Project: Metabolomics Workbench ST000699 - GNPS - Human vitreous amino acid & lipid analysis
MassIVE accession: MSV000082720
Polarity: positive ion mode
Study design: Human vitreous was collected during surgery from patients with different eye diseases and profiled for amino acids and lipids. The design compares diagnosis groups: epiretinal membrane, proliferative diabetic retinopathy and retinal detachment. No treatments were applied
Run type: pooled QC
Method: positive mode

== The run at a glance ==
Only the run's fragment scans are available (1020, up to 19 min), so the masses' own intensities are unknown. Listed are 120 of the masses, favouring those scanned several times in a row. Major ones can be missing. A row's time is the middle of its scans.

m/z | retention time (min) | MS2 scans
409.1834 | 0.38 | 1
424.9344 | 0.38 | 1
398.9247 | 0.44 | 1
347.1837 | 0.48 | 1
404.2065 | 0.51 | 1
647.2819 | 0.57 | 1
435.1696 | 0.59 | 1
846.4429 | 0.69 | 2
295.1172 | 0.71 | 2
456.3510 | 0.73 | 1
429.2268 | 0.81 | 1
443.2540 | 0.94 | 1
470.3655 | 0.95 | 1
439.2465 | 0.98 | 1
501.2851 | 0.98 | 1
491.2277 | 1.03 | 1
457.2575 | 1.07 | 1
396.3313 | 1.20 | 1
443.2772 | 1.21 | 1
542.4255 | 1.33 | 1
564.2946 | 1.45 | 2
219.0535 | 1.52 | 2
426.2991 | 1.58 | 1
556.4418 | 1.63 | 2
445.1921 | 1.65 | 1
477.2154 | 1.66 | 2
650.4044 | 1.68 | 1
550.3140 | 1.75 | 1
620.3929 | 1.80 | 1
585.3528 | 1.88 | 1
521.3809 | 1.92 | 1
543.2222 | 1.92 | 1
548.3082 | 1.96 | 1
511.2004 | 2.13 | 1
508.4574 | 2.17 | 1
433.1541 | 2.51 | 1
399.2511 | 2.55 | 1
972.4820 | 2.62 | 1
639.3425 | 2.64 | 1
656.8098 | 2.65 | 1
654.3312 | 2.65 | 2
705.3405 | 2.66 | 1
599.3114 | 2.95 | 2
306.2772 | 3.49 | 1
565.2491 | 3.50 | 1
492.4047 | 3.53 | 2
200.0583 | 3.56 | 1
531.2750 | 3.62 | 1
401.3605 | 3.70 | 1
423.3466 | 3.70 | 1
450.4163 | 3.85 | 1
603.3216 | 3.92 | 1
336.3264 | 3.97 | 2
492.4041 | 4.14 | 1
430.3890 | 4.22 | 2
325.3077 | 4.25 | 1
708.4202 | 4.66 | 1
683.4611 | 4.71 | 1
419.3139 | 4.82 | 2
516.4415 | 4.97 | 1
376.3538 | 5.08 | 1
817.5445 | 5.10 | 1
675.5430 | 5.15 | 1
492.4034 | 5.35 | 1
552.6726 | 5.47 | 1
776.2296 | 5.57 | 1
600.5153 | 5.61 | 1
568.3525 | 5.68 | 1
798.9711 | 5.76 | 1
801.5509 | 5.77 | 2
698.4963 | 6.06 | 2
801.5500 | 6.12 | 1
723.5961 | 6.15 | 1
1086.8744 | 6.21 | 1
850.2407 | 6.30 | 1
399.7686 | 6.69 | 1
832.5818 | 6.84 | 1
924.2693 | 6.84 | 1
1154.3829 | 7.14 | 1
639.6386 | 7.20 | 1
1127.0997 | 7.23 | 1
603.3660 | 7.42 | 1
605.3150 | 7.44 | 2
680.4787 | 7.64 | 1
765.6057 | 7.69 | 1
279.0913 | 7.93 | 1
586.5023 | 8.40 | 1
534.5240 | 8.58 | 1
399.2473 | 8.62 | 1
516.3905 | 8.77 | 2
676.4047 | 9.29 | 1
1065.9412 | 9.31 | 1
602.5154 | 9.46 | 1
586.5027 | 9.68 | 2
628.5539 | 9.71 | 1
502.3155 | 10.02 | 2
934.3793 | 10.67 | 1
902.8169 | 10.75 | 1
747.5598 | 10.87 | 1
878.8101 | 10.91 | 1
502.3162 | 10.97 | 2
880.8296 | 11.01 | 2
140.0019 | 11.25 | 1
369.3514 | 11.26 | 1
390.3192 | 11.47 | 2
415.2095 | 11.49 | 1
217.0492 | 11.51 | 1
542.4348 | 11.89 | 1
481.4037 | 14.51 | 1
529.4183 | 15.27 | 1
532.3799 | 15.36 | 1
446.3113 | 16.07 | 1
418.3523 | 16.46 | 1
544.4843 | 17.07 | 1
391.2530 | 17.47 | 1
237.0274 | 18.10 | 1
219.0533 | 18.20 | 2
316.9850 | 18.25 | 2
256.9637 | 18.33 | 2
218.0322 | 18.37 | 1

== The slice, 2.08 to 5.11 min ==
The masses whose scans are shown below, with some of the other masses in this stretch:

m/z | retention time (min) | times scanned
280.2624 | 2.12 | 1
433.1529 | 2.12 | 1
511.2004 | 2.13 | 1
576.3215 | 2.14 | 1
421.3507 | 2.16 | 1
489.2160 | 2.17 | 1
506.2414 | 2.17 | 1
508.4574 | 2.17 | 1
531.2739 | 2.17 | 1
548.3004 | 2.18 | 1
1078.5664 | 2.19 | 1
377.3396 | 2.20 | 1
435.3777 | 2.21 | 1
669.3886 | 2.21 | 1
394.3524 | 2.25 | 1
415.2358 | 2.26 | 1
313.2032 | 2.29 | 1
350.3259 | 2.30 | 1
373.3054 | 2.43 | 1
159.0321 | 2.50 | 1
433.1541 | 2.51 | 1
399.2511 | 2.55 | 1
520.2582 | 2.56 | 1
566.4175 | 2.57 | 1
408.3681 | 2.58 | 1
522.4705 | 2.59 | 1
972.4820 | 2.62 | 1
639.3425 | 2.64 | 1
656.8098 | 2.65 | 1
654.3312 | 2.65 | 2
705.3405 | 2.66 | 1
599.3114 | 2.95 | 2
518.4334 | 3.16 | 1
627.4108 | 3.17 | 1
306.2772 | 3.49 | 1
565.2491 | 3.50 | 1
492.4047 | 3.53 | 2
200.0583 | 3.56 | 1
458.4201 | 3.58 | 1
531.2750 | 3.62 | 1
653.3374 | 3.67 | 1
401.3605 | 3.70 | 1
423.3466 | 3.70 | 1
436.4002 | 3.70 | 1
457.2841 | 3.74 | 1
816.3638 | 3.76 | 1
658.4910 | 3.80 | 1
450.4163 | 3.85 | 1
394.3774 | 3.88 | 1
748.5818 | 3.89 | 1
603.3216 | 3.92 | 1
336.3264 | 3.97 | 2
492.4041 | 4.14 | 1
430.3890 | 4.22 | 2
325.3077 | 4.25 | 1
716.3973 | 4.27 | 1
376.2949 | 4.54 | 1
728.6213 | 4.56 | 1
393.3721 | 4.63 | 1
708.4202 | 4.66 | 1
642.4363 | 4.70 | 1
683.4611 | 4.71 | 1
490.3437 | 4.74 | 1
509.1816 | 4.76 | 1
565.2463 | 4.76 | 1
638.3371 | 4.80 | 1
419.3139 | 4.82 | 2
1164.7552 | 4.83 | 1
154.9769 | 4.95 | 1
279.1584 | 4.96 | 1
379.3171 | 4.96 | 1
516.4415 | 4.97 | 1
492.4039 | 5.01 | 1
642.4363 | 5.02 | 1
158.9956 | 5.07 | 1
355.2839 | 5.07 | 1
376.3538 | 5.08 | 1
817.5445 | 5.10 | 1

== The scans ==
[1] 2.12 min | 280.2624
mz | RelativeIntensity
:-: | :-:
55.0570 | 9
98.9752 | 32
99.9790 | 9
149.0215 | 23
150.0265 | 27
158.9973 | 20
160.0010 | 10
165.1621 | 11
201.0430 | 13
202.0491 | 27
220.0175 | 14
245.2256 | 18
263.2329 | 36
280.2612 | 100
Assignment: Mass differences fit H2O + NH3 to 245.2256. No formula scored well. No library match.

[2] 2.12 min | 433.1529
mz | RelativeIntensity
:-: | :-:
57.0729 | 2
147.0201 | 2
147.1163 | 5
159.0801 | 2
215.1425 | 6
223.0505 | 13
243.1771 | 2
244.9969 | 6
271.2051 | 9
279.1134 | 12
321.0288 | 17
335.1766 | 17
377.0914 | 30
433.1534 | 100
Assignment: Mass differences fit C4H8 to 377.0914, H3PO4 to 335.1766. By mass alone: 147.1163 C11H15+. Tentative formulas, best first: C24H27NaO4P+ 0.09. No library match.

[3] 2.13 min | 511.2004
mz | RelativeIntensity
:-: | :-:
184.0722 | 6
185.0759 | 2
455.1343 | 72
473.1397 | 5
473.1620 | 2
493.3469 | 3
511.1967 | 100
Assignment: Best ion formula, uncertain: C23H38NaO7P2+. Another ion of the same compound would help confirm this. Estimated probability 0.71.
Fragment ions: 455.1343 C19H30NaO7P2+; 511.1967 C23H38NaO7P2+ (precursor)

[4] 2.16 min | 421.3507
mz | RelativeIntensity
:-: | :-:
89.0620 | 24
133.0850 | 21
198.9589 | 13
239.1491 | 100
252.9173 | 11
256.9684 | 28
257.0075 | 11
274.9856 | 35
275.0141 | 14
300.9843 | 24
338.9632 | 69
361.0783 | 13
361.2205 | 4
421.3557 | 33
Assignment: Composition C23H49O6+; not identified further. This scan alone may not settle the call.

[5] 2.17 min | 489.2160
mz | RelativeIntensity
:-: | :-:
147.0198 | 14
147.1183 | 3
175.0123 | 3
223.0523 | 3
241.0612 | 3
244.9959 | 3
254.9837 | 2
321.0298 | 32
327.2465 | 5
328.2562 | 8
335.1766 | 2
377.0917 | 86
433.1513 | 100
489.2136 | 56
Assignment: Best ion formula, uncertain: C23H39O7P2+. Another ion of the same compound would help confirm this. Estimated probability 0.80.
Fragment ions: 147.0198 C5H8O3P+; 321.0298 C11H15O7P2+; 377.0917 C15H23O7P2+; 433.1513 C19H31O7P2+; 489.2136 C23H39O7P2+ (precursor)

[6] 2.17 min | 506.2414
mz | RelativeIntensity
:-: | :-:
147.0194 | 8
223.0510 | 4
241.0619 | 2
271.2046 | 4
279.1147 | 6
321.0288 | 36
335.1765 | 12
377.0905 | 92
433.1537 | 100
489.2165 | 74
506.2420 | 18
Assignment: C23H42NO7P2+; most likely C23H38O7P2 as [M+NH4]+. No structure assigned. Estimated probability 0.81.
Possible structures for C23H38O7P2 [M+NH4]+ (probability): CC(C)(C)c1cc(C(C)(C)C)c(OP2OCC3(CO2)COP(=O)(O)OC3)c(C(C)(C)C)c1 (in silico), p=0.18; not listed, p=0.82
Fragment ions: 271.2046 C19H27O+; 279.1147 C15H20O3P+; 321.0288 C11H15O7P2+; 377.0905 C15H23O7P2+; 433.1537 C19H31O7P2+; 489.2165 C23H39O7P2+; 506.2420 C23H42NO7P2+ (precursor)

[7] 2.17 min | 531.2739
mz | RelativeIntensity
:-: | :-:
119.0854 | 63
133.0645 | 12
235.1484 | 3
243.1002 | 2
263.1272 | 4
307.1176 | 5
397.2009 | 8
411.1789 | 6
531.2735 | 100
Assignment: Best ion formula, uncertain: C33H39O6+. Another ion of the same compound would help confirm this. Estimated probability 0.88.
Fragment ions: 119.0854 C9H11+; 133.0645 C9H9O+; 235.1484 C18H19+; 263.1272 C15H19O4+; 307.1176 C16H19O6+; 397.2009 C24H29O5+; 411.1789 C24H27O6+; 531.2735 C33H39O6+ (precursor)

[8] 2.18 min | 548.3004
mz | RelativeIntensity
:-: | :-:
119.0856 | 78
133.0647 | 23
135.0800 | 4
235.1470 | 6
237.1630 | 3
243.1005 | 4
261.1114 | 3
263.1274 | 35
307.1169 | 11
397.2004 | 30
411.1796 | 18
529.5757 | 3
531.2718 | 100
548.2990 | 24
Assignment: C33H42NO6+; most likely C33H38O6 as [M+NH4]+. No structure assigned. Estimated probability 0.90.
Fragment ions: 119.0856 C9H11+; 133.0647 C9H9O+; 135.0800 C9H11O+; 235.1470 C18H19+; 243.1005 C15H15O3+; 263.1274 C15H19O4+; 307.1169 C16H19O6+; 397.2004 C24H29O5+; 411.1796 C24H27O6+; 531.2718 C33H39O6+; 548.2990 C33H42NO6+ (precursor)

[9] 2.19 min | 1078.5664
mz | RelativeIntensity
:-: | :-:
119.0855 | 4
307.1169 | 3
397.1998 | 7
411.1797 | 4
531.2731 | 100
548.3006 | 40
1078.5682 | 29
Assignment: Comes out with scan 8, and together they fit one molecule, C33H38O6, as [M+NH4]+ there and [2M+NH4]+ here. The ion is then C66H80NO12+.

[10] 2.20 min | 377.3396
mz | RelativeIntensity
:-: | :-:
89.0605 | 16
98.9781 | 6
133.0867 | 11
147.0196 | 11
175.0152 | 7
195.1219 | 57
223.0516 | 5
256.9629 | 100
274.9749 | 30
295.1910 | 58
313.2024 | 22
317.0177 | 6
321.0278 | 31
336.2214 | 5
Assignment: By mass alone: 133.0867 C6H13O3+, 89.0605 C4H9O2+. No formula scored well. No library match.

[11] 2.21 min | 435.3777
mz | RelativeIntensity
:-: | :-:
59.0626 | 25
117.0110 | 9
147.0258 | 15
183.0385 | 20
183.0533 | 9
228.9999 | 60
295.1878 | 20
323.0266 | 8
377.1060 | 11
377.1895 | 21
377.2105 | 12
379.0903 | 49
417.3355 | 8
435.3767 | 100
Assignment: Best ion formula, uncertain: C23H51N2O5+. Another ion of the same compound would help confirm this.

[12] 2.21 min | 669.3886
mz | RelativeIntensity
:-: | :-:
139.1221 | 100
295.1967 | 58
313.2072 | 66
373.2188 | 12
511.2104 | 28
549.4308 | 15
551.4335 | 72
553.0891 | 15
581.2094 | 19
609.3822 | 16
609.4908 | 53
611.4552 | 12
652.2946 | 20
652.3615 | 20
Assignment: Mass differences fit NH3 to 652.3615. No formula scored well. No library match.

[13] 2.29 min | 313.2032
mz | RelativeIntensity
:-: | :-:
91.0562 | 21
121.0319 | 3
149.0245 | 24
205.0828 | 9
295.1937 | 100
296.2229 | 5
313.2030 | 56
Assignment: Mass differences fit H2O to 295.1937. Tentative formulas, best first: C18H25N4O+ 0.11. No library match.

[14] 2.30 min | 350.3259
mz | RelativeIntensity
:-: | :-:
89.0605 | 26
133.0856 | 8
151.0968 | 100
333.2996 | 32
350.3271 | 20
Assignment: [M+NH4]+ of C19H40O4; a weak lead is 2-[2-(2-tridecoxyethoxy)ethoxy]ethanol, CCCCCCCCCCCCCOCCOCCOCCO or something close to it. Estimated probability 0.51.
Fragment ions: 151.0968 C6H15O4+; 333.2996 C19H41O4+; 350.3271 C19H44NO4+ (precursor)

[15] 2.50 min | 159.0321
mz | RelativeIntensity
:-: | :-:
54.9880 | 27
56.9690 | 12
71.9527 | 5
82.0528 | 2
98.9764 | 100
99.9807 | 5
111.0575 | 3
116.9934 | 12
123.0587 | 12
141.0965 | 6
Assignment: Reads as inorganic or metal-containing ion. Estimated probability 0.80.

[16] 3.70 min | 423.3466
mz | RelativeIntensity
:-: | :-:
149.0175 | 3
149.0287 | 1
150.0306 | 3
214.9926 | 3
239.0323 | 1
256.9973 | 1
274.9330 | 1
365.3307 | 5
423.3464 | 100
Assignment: Best ion formula, uncertain: C24H48NaO4+. Another ion of the same compound would help confirm this.

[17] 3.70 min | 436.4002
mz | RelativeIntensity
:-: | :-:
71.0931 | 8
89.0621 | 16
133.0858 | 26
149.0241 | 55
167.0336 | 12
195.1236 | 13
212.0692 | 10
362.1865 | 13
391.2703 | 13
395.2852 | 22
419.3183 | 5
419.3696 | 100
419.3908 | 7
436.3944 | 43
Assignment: Best ion formula, uncertain: C24H54NO5+. This spectrum alone may not be enough to confirm it.

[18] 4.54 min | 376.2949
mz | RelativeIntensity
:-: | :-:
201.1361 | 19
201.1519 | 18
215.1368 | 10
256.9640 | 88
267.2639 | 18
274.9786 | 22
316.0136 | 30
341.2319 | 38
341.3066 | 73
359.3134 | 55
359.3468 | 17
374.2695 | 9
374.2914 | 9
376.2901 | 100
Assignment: No formula scored well. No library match.

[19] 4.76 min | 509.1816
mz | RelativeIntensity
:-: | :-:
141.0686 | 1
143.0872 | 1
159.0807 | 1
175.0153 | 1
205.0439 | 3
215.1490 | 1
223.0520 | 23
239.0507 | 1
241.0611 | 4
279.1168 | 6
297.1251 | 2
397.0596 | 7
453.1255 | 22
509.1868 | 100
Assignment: Reads as metal adduct ion. Estimated probability 0.66.

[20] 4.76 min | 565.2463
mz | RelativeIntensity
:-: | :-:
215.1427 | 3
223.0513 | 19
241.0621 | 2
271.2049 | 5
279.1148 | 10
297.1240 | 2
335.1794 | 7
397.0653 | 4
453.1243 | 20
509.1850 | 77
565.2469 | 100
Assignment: Best ion formula, uncertain: C29H43O7P2+. Estimated probability 0.58.
Fragment ions: 223.0513 C11H12O3P+; 271.2049 C19H27O+; 279.1148 C15H20O3P+; 453.1243 C21H27O7P2+; 509.1850 C25H35O7P2+; 565.2469 C29H43O7P2+ (precursor)

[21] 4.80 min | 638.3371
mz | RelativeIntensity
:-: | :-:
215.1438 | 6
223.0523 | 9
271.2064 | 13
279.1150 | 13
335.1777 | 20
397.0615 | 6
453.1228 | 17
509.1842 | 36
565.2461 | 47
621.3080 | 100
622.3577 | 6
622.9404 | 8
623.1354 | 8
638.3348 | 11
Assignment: Best ion formula, uncertain: C33H54NO7P2+. Estimated probability 0.59.
Possible structures for C33H50O7P2 [M+NH4]+ (probability): CC(C)(C)c1ccc(OP2OCC3(CO2)COP(=O)(Oc2ccc(C(C)(C)C)cc2C(C)(C)C)OC3)c(C(C)(C)C)c1, p=0.30; not listed, p=0.70
Fragment ions: 215.1438 C15H19O+; 223.0523 C11H12O3P+; 271.2064 C19H27O+; 279.1150 C15H20O3P+; 397.0615 C17H19O7P2+; 453.1228 C21H27O7P2+; 509.1842 C25H35O7P2+; 565.2461 C29H43O7P2+; 621.3080 C33H51O7P2+; 638.3348 C33H54NO7P2+ (precursor)

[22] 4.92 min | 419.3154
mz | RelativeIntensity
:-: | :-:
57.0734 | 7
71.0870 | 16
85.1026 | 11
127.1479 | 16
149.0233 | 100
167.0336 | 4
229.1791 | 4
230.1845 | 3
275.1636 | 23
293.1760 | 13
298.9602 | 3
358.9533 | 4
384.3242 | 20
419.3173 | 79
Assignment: C26H43O4+; most likely C26H42O4 as [M+H]+. No structure assigned. Estimated probability 0.78. Class: Benzene and substituted derivatives. This scan alone may not settle the call.
Fragment ions: 127.1479 C9H19+; 149.0233 C8H5O3+; 167.0336 C8H7O4+; 275.1636 C17H23O3+; 293.1760 C17H25O4+; 419.3173 C26H43O4+ (precursor)

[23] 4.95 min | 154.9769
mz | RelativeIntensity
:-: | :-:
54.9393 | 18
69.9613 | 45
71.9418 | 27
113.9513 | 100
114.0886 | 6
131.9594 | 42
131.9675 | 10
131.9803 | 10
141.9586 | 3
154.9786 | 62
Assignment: Reads as inorganic or metal-containing ion. Estimated probability 0.80.

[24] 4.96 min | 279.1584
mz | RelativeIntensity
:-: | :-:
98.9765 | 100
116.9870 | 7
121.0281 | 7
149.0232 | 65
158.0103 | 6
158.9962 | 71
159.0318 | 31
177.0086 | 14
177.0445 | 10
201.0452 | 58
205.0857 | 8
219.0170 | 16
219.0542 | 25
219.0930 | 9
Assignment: Reads as calcium adduct ion (CaC10H27N2O4+). Estimated probability 0.73.

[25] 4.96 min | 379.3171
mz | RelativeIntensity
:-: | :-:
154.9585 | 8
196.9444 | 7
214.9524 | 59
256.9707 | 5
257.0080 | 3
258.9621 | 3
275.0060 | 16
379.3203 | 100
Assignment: Best ion formula, uncertain: C22H44NaO3+. Another ion of the same compound would help confirm this.

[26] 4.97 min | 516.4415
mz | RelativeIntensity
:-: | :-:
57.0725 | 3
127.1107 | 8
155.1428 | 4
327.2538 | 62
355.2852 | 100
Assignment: Tentative formulas, best first: C33H58NO3+ 0.57. If right, neutral C33H57NO3, [M+H]+. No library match.

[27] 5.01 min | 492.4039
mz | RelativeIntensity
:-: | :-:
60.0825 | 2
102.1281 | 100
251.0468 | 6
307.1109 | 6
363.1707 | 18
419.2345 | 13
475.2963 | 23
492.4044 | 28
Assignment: By mass alone: 102.1281 C6H16N+. Tentative formulas, best first: C30H54NO4+ 0.13. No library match.

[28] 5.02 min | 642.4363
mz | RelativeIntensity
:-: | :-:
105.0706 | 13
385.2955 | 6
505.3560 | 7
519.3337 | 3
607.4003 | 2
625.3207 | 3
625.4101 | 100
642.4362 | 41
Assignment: Best ion formula, uncertain: C38H60NO7+. Estimated probability 0.51.
Possible structures for C38H56O7 [M+NH4]+ (probability): CCCCCCCCCCCCCCCC(=O)OCC(O)C1OC(c2ccc(C)cc2)OC2COC(c3ccc(C)cc3)OC21 (in silico), p=0.10; not listed, p=0.90
Fragment ions: 105.0706 C8H9+; 385.2955 C22H41O5+; 625.4101 C38H57O7+; 642.4362 C38H60NO7+ (precursor)

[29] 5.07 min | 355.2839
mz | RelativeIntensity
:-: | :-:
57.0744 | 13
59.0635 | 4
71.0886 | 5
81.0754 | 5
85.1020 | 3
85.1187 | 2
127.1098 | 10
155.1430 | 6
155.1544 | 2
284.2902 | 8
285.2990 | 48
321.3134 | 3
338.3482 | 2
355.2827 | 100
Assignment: Best ion formula, uncertain: C21H39O4+. This spectrum alone may not be enough to confirm it.

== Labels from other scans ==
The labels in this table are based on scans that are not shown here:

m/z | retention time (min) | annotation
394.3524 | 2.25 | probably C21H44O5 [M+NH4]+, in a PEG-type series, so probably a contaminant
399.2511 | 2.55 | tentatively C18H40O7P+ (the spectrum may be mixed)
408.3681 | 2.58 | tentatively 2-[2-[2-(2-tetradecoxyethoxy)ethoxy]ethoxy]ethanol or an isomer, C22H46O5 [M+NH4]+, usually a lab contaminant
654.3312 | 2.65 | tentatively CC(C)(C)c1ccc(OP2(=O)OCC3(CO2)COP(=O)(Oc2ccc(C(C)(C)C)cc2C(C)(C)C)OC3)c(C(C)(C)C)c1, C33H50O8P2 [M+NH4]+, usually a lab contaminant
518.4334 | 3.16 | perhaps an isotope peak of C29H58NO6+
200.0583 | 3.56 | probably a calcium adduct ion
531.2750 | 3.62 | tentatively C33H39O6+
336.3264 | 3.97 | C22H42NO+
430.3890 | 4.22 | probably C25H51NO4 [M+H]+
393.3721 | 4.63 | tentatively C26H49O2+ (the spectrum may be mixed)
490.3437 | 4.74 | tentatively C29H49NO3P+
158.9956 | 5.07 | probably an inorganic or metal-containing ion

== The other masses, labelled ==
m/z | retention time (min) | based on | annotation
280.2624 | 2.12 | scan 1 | unknown
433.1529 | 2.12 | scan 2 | unknown
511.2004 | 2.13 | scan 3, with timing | probably [M+Na]+ of the molecule that gives 506.2414 (C23H38O7P2)
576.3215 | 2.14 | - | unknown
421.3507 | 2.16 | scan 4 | probably C23H49O6+
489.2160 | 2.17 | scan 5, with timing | probably [M+H]+ of the molecule that gives 506.2414 (C23H38O7P2)
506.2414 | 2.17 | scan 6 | probably C23H38O7P2 [M+NH4]+
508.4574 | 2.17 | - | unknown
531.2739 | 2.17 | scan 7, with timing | probably [M+H]+ of the molecule that gives 548.3004 (C33H38O6)
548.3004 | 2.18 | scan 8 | probably C33H38O6 [M+NH4]+
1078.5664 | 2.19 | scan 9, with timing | probably [2M+NH4]+ of the molecule that gives 548.3004 (C33H38O6)
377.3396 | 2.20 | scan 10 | unknown
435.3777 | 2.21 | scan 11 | tentatively C23H51N2O5+
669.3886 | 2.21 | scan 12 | unknown
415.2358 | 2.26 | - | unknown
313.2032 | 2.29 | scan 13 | unknown
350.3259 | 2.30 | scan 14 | tentatively 2-[2-(2-tridecoxyethoxy)ethoxy]ethanol or an isomer, C19H40O4 [M+NH4]+, usually a lab contaminant
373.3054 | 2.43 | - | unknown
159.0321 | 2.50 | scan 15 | probably an inorganic or metal-containing ion
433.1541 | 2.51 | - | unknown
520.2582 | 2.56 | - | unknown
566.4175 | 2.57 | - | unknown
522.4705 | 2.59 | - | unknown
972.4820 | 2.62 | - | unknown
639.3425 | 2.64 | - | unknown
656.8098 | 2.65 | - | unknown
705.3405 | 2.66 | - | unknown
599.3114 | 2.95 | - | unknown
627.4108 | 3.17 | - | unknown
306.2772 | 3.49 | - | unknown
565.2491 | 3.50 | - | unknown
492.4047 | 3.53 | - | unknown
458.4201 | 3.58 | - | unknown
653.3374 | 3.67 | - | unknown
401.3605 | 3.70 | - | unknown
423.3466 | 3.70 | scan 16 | tentatively C24H48NaO4+
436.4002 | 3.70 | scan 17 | tentatively C24H54NO5+
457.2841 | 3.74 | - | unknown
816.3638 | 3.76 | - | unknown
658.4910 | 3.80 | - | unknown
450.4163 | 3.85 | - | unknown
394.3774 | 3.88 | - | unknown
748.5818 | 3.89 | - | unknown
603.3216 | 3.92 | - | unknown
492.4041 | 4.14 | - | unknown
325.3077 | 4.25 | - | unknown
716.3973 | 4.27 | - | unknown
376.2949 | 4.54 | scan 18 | unknown
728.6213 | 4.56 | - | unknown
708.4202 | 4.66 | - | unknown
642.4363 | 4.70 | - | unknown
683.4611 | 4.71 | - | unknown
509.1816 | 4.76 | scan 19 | probably a metal adduct ion
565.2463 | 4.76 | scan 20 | tentatively C29H43O7P2+
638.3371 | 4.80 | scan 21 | tentatively C33H54NO7P2+
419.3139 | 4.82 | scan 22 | probably C26H42O4 [M+H]+
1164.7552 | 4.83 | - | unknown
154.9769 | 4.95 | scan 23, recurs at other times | probably an inorganic or metal-containing ion (perhaps background, or a peak's tail)
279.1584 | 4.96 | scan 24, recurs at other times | probably a calcium adduct ion (perhaps background, or a peak's tail)
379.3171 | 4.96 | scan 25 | tentatively C22H44NaO3+
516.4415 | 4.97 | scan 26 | unknown
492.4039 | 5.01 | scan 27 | unknown
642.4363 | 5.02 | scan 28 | tentatively C38H60NO7+
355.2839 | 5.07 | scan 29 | tentatively C21H39O4+
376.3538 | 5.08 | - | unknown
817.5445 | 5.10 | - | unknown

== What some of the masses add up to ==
- At 2.17 min, 3 masses probably come from one molecule, C23H38O7P2: 506.2414 [M+NH4]+, 489.2160 [M+H]+ and 511.2004 [M+Na]+.
- At 2.18 min, 3 masses probably come from one molecule, C33H38O6: 548.3004 [M+NH4]+, 531.2739 [M+H]+ and 1078.5664 [2M+NH4]+.